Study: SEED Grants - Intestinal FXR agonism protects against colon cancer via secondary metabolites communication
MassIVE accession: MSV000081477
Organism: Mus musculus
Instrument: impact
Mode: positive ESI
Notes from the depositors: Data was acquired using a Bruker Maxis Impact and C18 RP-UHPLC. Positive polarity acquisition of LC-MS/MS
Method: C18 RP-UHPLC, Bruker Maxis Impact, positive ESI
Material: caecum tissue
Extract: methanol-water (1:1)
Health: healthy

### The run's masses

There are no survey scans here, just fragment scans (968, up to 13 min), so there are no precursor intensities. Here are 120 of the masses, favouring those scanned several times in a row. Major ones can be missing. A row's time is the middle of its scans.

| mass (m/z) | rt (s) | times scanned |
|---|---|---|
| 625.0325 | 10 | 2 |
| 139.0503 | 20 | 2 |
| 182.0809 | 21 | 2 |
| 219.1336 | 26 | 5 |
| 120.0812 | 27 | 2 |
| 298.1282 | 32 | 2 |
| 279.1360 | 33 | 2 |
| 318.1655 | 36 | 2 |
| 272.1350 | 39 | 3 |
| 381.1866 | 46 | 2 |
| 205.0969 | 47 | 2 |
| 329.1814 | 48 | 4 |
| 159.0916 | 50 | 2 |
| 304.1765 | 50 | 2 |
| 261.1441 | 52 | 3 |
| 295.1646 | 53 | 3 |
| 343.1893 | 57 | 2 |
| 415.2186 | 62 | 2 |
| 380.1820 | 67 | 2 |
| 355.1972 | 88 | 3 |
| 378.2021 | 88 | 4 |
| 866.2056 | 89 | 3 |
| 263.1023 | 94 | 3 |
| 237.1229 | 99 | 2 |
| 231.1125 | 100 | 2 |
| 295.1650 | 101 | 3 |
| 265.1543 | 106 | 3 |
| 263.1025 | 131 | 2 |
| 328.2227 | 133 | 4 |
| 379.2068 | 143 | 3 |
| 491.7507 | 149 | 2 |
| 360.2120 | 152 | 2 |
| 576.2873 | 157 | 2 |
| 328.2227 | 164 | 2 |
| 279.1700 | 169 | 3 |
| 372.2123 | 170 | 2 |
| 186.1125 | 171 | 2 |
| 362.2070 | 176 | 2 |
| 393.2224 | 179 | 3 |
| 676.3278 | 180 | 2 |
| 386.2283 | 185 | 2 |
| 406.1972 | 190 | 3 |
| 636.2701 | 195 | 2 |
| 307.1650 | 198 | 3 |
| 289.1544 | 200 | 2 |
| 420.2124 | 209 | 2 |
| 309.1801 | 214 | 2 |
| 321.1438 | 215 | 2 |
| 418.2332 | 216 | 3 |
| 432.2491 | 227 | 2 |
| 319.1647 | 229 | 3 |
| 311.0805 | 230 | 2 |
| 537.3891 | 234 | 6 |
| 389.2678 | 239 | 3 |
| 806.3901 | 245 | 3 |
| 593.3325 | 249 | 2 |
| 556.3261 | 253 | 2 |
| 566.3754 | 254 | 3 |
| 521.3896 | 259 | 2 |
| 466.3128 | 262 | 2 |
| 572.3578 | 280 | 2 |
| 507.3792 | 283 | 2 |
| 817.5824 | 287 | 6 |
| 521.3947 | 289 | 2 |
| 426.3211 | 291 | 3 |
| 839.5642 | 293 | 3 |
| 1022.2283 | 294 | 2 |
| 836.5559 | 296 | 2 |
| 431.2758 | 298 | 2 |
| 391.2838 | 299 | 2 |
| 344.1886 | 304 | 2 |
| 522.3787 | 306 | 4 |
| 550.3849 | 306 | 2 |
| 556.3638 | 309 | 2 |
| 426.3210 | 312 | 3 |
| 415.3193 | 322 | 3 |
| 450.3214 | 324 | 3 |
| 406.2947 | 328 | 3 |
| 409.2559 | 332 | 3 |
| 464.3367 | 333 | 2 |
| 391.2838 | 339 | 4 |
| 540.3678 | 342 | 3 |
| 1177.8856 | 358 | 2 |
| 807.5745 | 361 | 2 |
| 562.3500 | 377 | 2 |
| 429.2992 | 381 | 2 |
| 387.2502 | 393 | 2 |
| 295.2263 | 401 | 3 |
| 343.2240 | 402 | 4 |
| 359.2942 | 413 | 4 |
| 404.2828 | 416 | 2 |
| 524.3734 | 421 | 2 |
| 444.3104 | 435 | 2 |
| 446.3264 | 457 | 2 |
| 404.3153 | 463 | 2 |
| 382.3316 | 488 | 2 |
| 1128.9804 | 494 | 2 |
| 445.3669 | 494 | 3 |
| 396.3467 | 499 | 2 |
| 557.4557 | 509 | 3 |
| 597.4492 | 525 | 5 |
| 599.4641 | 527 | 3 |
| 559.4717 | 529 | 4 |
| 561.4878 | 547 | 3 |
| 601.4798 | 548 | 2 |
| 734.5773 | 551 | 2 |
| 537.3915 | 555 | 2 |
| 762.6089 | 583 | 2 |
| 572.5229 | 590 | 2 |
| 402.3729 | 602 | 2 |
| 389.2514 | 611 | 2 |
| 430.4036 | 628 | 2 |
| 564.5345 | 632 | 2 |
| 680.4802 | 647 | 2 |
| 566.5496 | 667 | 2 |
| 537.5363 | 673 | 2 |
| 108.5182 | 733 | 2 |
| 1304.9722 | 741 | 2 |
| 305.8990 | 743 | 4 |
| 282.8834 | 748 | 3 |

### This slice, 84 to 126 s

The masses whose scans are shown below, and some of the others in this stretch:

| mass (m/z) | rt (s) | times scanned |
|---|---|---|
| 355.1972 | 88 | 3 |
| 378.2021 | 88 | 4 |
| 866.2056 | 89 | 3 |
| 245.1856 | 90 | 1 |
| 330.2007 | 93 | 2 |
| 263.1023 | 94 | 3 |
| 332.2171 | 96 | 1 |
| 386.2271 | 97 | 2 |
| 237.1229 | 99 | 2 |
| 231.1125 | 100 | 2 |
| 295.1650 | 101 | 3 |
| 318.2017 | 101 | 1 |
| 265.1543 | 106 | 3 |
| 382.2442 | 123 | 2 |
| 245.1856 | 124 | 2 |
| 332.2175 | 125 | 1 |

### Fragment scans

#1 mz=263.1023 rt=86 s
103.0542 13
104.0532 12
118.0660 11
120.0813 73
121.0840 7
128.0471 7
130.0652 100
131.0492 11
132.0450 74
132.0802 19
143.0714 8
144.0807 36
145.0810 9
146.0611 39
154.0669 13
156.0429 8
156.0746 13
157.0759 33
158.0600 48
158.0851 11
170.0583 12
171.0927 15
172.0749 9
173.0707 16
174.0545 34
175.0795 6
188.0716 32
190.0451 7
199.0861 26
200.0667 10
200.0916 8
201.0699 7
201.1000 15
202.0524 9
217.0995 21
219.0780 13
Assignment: Level 4: C13H14N2O4 | [M+H]+.
Fragment ions: 199.0861: C12H11N2O+ (loss of CH2O2 + H2O); 188.0716: C11H10NO2+ (loss of C2H5NO2); 174.0545: C10H8NO2+ (loss of C3H7NO2); 173.0707: C10H9N2O+ (loss of C3H6O3); 172.0749: C11H10NO+ (loss of C2H5NO3); 170.0583: C8H10O4+•; 158.0600: C10H8NO+; 157.0759: C10H9N2+; 144.0807: C10H10N+; 132.0802: C9H10N+; 132.0450: C8H6NO+; 131.0492: C9H7O+; 130.0652: C9H8N+; 120.0813: C8H10N+; 118.0660: C8H8N+; 103.0542: C8H7+

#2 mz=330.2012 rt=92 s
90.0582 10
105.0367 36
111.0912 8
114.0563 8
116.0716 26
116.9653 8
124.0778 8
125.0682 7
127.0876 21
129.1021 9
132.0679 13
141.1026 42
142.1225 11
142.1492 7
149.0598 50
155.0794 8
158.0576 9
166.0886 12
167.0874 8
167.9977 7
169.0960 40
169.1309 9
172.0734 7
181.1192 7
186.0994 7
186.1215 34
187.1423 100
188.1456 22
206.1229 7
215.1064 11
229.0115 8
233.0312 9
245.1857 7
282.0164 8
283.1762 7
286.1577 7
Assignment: Fragments with one fitting formula: 142.1225 C8H16NO+, 141.1026 C7H13N2O+, 129.1021 C6H13N2O+, 111.0912 C6H11N2+.

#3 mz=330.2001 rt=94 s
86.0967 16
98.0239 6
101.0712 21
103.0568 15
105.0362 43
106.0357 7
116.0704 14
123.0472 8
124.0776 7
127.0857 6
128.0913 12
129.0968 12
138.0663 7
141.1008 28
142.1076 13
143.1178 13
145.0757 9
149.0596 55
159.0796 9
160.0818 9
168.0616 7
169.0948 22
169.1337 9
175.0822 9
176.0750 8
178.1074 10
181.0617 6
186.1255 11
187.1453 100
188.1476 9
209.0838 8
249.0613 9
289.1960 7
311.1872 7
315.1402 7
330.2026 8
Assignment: Fragments with one fitting formula: 145.0757 C9H9N2+, 143.1178 C7H15N2O+, 116.0704 C5H10NO2+, 101.0712 C4H9N2O+, 98.0239 C4H4NO2+, 86.0967 C5H12N+.

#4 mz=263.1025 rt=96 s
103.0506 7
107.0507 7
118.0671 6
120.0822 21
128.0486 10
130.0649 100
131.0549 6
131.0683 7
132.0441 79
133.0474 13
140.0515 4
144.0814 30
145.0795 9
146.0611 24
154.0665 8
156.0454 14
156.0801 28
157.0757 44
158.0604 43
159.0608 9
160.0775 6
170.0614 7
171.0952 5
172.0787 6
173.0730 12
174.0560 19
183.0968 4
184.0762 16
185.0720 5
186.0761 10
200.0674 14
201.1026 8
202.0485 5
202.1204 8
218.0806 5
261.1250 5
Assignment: Likely formula C13H14N2O4 ([M+H]+, ion C13H15N2O4+). A better scan would help confirm this. (p = 0.72).
Fragment ions: 218.0806: C12H12NO3+ (loss of CH3NO); 201.1026: C12H13N2O+ (loss of CH2O3); 186.0761: C8H12NO4+ (loss of C5H3N); 184.0762: C12H10NO+ (loss of CH5NO3); 174.0560: C10H8NO2+ (loss of C3H7NO2); 158.0604: C10H8NO+; 157.0757: C10H9N2+; 156.0801: C11H10N+; 144.0814: C10H10N+; 132.0441: C8H6NO+; 130.0649: C9H8N+; 128.0486: C9H6N+; 103.0506: C3H7N2O2+
Ranked candidates for C13H14N2O4 [M+H]+: CC(=O)N1C(C(=O)O)CC2(O)c3ccccc3NC12 (0.24); none of these (0.76)

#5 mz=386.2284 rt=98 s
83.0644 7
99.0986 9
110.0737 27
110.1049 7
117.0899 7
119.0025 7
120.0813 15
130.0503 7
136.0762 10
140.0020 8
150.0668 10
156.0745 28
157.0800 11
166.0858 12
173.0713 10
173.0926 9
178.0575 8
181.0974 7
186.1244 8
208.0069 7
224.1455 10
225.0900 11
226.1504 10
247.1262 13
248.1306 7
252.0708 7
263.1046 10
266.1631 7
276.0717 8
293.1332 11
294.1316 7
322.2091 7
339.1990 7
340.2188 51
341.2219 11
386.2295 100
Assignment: Best ion formula, uncertain: C18H32N3O6+. A better scan would help confirm this.

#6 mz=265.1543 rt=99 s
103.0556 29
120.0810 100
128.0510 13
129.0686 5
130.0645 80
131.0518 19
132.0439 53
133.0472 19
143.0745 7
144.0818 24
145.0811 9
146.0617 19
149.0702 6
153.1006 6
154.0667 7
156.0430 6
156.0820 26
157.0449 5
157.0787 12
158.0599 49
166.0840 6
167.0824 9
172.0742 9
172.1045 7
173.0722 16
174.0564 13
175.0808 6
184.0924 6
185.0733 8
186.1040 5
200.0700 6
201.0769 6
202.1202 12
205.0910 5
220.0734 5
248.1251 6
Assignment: Best ion formula, uncertain: C14H21N2O3+.

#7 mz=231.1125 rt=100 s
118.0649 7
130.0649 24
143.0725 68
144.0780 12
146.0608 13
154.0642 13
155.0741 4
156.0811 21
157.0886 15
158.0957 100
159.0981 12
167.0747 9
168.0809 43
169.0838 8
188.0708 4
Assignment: [M+H]+, C13H14N2O2, CC1NC(C(=O)O)Cc2c1[nH]c1ccccc21, Tetrahydroharman-3-carboxylic acid [level 2].
Fragment ions: 188.0708: C11H10NO2+ (loss of C2H5N); 168.0809: C12H10N+ (loss of CH5NO2); 158.0957: C11H12N+ (loss of C2H3NO2); 157.0886: C11H11N+•; 156.0811: C11H10N+ (loss of C2H5NO2); 154.0642: C11H8N+ (loss of C2H7NO2); 146.0608: C9H8NO+ (loss of C4H7NO); 143.0725: C10H9N+•; 130.0649: C9H8N+ indolylmethyl (quinolinium); 118.0649: C8H8N+

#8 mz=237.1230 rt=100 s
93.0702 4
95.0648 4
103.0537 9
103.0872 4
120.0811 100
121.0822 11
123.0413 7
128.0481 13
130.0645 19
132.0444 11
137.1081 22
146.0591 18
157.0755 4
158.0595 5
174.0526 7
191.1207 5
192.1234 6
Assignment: Likely formula C12H16N2O3 ([M+H]+, ion C12H17N2O3+). (p = 0.84).
Fragment ions: 158.0595: C10H8NO+; 157.0755: C10H9N2+; 146.0591: C9H8NO+ (loss of C3H9NO2); 137.1081: C8H13N2+; 132.0444: C8H6NO+; 130.0645: C9H8N+; 120.0811: C8H10N+; 103.0872: C4H11N2O+; 103.0537: C8H7+; 93.0702: C7H9+

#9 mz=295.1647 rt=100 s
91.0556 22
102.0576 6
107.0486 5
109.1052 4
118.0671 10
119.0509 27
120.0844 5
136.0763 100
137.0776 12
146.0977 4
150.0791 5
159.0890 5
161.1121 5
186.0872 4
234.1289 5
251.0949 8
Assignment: Likely formula C15H22N2O4 ([M+H]+, ion C15H23N2O4+). (p = 0.96).
Fragment ions: 136.0763: C8H10NO+; 107.0486: C7H7O+

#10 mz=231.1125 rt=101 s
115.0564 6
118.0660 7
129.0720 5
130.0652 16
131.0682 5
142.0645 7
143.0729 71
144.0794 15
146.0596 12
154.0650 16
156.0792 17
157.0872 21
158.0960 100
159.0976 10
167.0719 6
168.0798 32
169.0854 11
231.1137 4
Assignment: Tetrahydroharman-3-carboxylic acid, C13H14N2O2, [M+H]+, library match (level 2). SMILES CC1NC(C(=O)O)Cc2c1[nH]c1ccccc21.
Fragment ions: 231.1137: C13H15N2O2+ precursor; 158.0960: C11H12N+ (loss of C2H3NO2); 154.0650: C11H8N+ (loss of C2H7NO2); 146.0596: C9H8NO+ (loss of C4H7NO); 143.0729: C10H9N+•; 142.0645: C10H8N+ (loss of C3H7NO2); 130.0652: C9H8N+ indolylmethyl (quinolinium); 118.0660: C8H8N+

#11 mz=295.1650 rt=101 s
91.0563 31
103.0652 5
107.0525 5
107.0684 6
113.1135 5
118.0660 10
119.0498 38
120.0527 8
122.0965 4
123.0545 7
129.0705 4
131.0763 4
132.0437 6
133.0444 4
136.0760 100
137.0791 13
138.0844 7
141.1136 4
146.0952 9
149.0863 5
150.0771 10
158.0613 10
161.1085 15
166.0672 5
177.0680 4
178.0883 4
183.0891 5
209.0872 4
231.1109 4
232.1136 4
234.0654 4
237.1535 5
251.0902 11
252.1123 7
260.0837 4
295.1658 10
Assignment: Likely formula C15H22N2O4 ([M+H]+, ion C15H23N2O4+). (p = 0.89).
Fragment ions: 295.1658: C15H23N2O4+ precursor; 150.0771: C5H12NO4+; 136.0760: C8H10NO+; 132.0437: C8H6NO+; 129.0705: C10H9+; 123.0545: C6H7N2O+; 122.0965: C8H12N+; 119.0498: C8H7O+; 118.0660: C8H8N+

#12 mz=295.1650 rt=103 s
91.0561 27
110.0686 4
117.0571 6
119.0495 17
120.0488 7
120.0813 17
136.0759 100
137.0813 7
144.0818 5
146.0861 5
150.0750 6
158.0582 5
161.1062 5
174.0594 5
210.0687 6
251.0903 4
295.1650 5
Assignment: Likely formula C15H22N2O4 ([M+H]+, ion C15H23N2O4+). (p = 0.93).
Fragment ions: 295.1650: C15H23N2O4+ precursor; 136.0759: C8H10NO+; 120.0813: C8H10N+; 119.0495: C8H7O+

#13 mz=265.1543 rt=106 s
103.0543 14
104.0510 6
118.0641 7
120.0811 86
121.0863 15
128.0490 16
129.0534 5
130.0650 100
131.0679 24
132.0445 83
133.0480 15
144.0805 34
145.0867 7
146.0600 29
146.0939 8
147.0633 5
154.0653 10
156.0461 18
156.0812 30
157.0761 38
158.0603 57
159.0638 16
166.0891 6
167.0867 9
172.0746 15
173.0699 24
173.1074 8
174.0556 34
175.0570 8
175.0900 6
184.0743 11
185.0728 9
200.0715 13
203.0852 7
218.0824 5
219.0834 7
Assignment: Best ion formula, uncertain: C14H21N2O3+. (p = 0.70).
Fragment ions: 173.1074: C11H13N2+ (loss of C3H8O3); 156.0812: C11H10N+; 154.0653: C11H8N+; 146.0600: C9H8NO+; 144.0805: C10H10N+; 132.0445: C8H6NO+; 130.0650: C9H8N+; 128.0490: C9H6N+; 120.0811: C8H10N+; 103.0543: C8H7+

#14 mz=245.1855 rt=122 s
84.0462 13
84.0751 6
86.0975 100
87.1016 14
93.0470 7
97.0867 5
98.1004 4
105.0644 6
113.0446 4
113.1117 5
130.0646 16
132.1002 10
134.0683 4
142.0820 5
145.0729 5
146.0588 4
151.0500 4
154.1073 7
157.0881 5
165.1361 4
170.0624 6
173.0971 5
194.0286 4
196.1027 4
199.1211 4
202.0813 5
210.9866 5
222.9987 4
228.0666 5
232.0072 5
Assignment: Likely formula C12H24N2O3 ([M+H]+, ion C12H25N2O3+).

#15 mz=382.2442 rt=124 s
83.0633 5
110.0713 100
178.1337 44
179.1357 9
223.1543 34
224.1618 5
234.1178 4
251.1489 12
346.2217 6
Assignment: Likely formula C18H31N5O4 ([M+H]+, ion C18H32N5O4+). A better scan would help confirm this. (p = 0.73).
Fragment ions: 178.1337: C10H16N3+; 110.0713: C5H8N3+
Ranked candidates for C18H31N5O4 [M+H]+: CC(C)CC(NC(=O)C(CC(C)C)NC(=O)C(N)Cc1cnc[nH]1)C(=O)O (0.14); CCC(C)C(NC(=O)C(NC(=O)C(N)Cc1cnc[nH]1)C(C)CC)C(=O)O (0.13); CCC(C)C(NC(=O)C(N)Cc1cnc[nH]1)C(=O)NC(CC(C)C)C(=O)O (0.10); CCC(C)C(NC(=O)C(CC(C)C)NC(=O)C(N)Cc1cnc[nH]1)C(=O)O (0.08); CCC(C)C(NC(=O)C(Cc1cnc[nH]1)NC(=O)C(N)CC(C)C)C(=O)O (0.07); none of these (0.48)

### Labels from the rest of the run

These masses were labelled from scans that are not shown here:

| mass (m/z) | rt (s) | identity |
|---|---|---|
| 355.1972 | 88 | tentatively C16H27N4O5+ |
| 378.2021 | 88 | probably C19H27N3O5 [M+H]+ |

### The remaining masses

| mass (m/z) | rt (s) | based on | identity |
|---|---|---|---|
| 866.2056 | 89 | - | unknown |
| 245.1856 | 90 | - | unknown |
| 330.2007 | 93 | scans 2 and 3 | unknown |
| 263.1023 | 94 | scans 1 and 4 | probably C13H14N2O4 [M+H]+ |
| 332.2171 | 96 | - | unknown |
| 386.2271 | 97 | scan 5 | tentatively C18H32N3O6+ |
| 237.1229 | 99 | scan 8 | probably C12H16N2O3 [M+H]+ |
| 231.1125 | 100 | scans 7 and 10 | putatively Tetrahydroharman-3-carboxylic acid, C13H14N2O2 [M+H]+ |
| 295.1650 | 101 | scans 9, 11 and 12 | probably C15H22N2O4 [M+H]+ |
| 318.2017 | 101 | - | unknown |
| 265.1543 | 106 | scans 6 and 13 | tentatively C14H21N2O3+ |
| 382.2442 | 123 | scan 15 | probably C18H31N5O4 [M+H]+ |
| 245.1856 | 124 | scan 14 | probably C12H24N2O3 [M+H]+ |
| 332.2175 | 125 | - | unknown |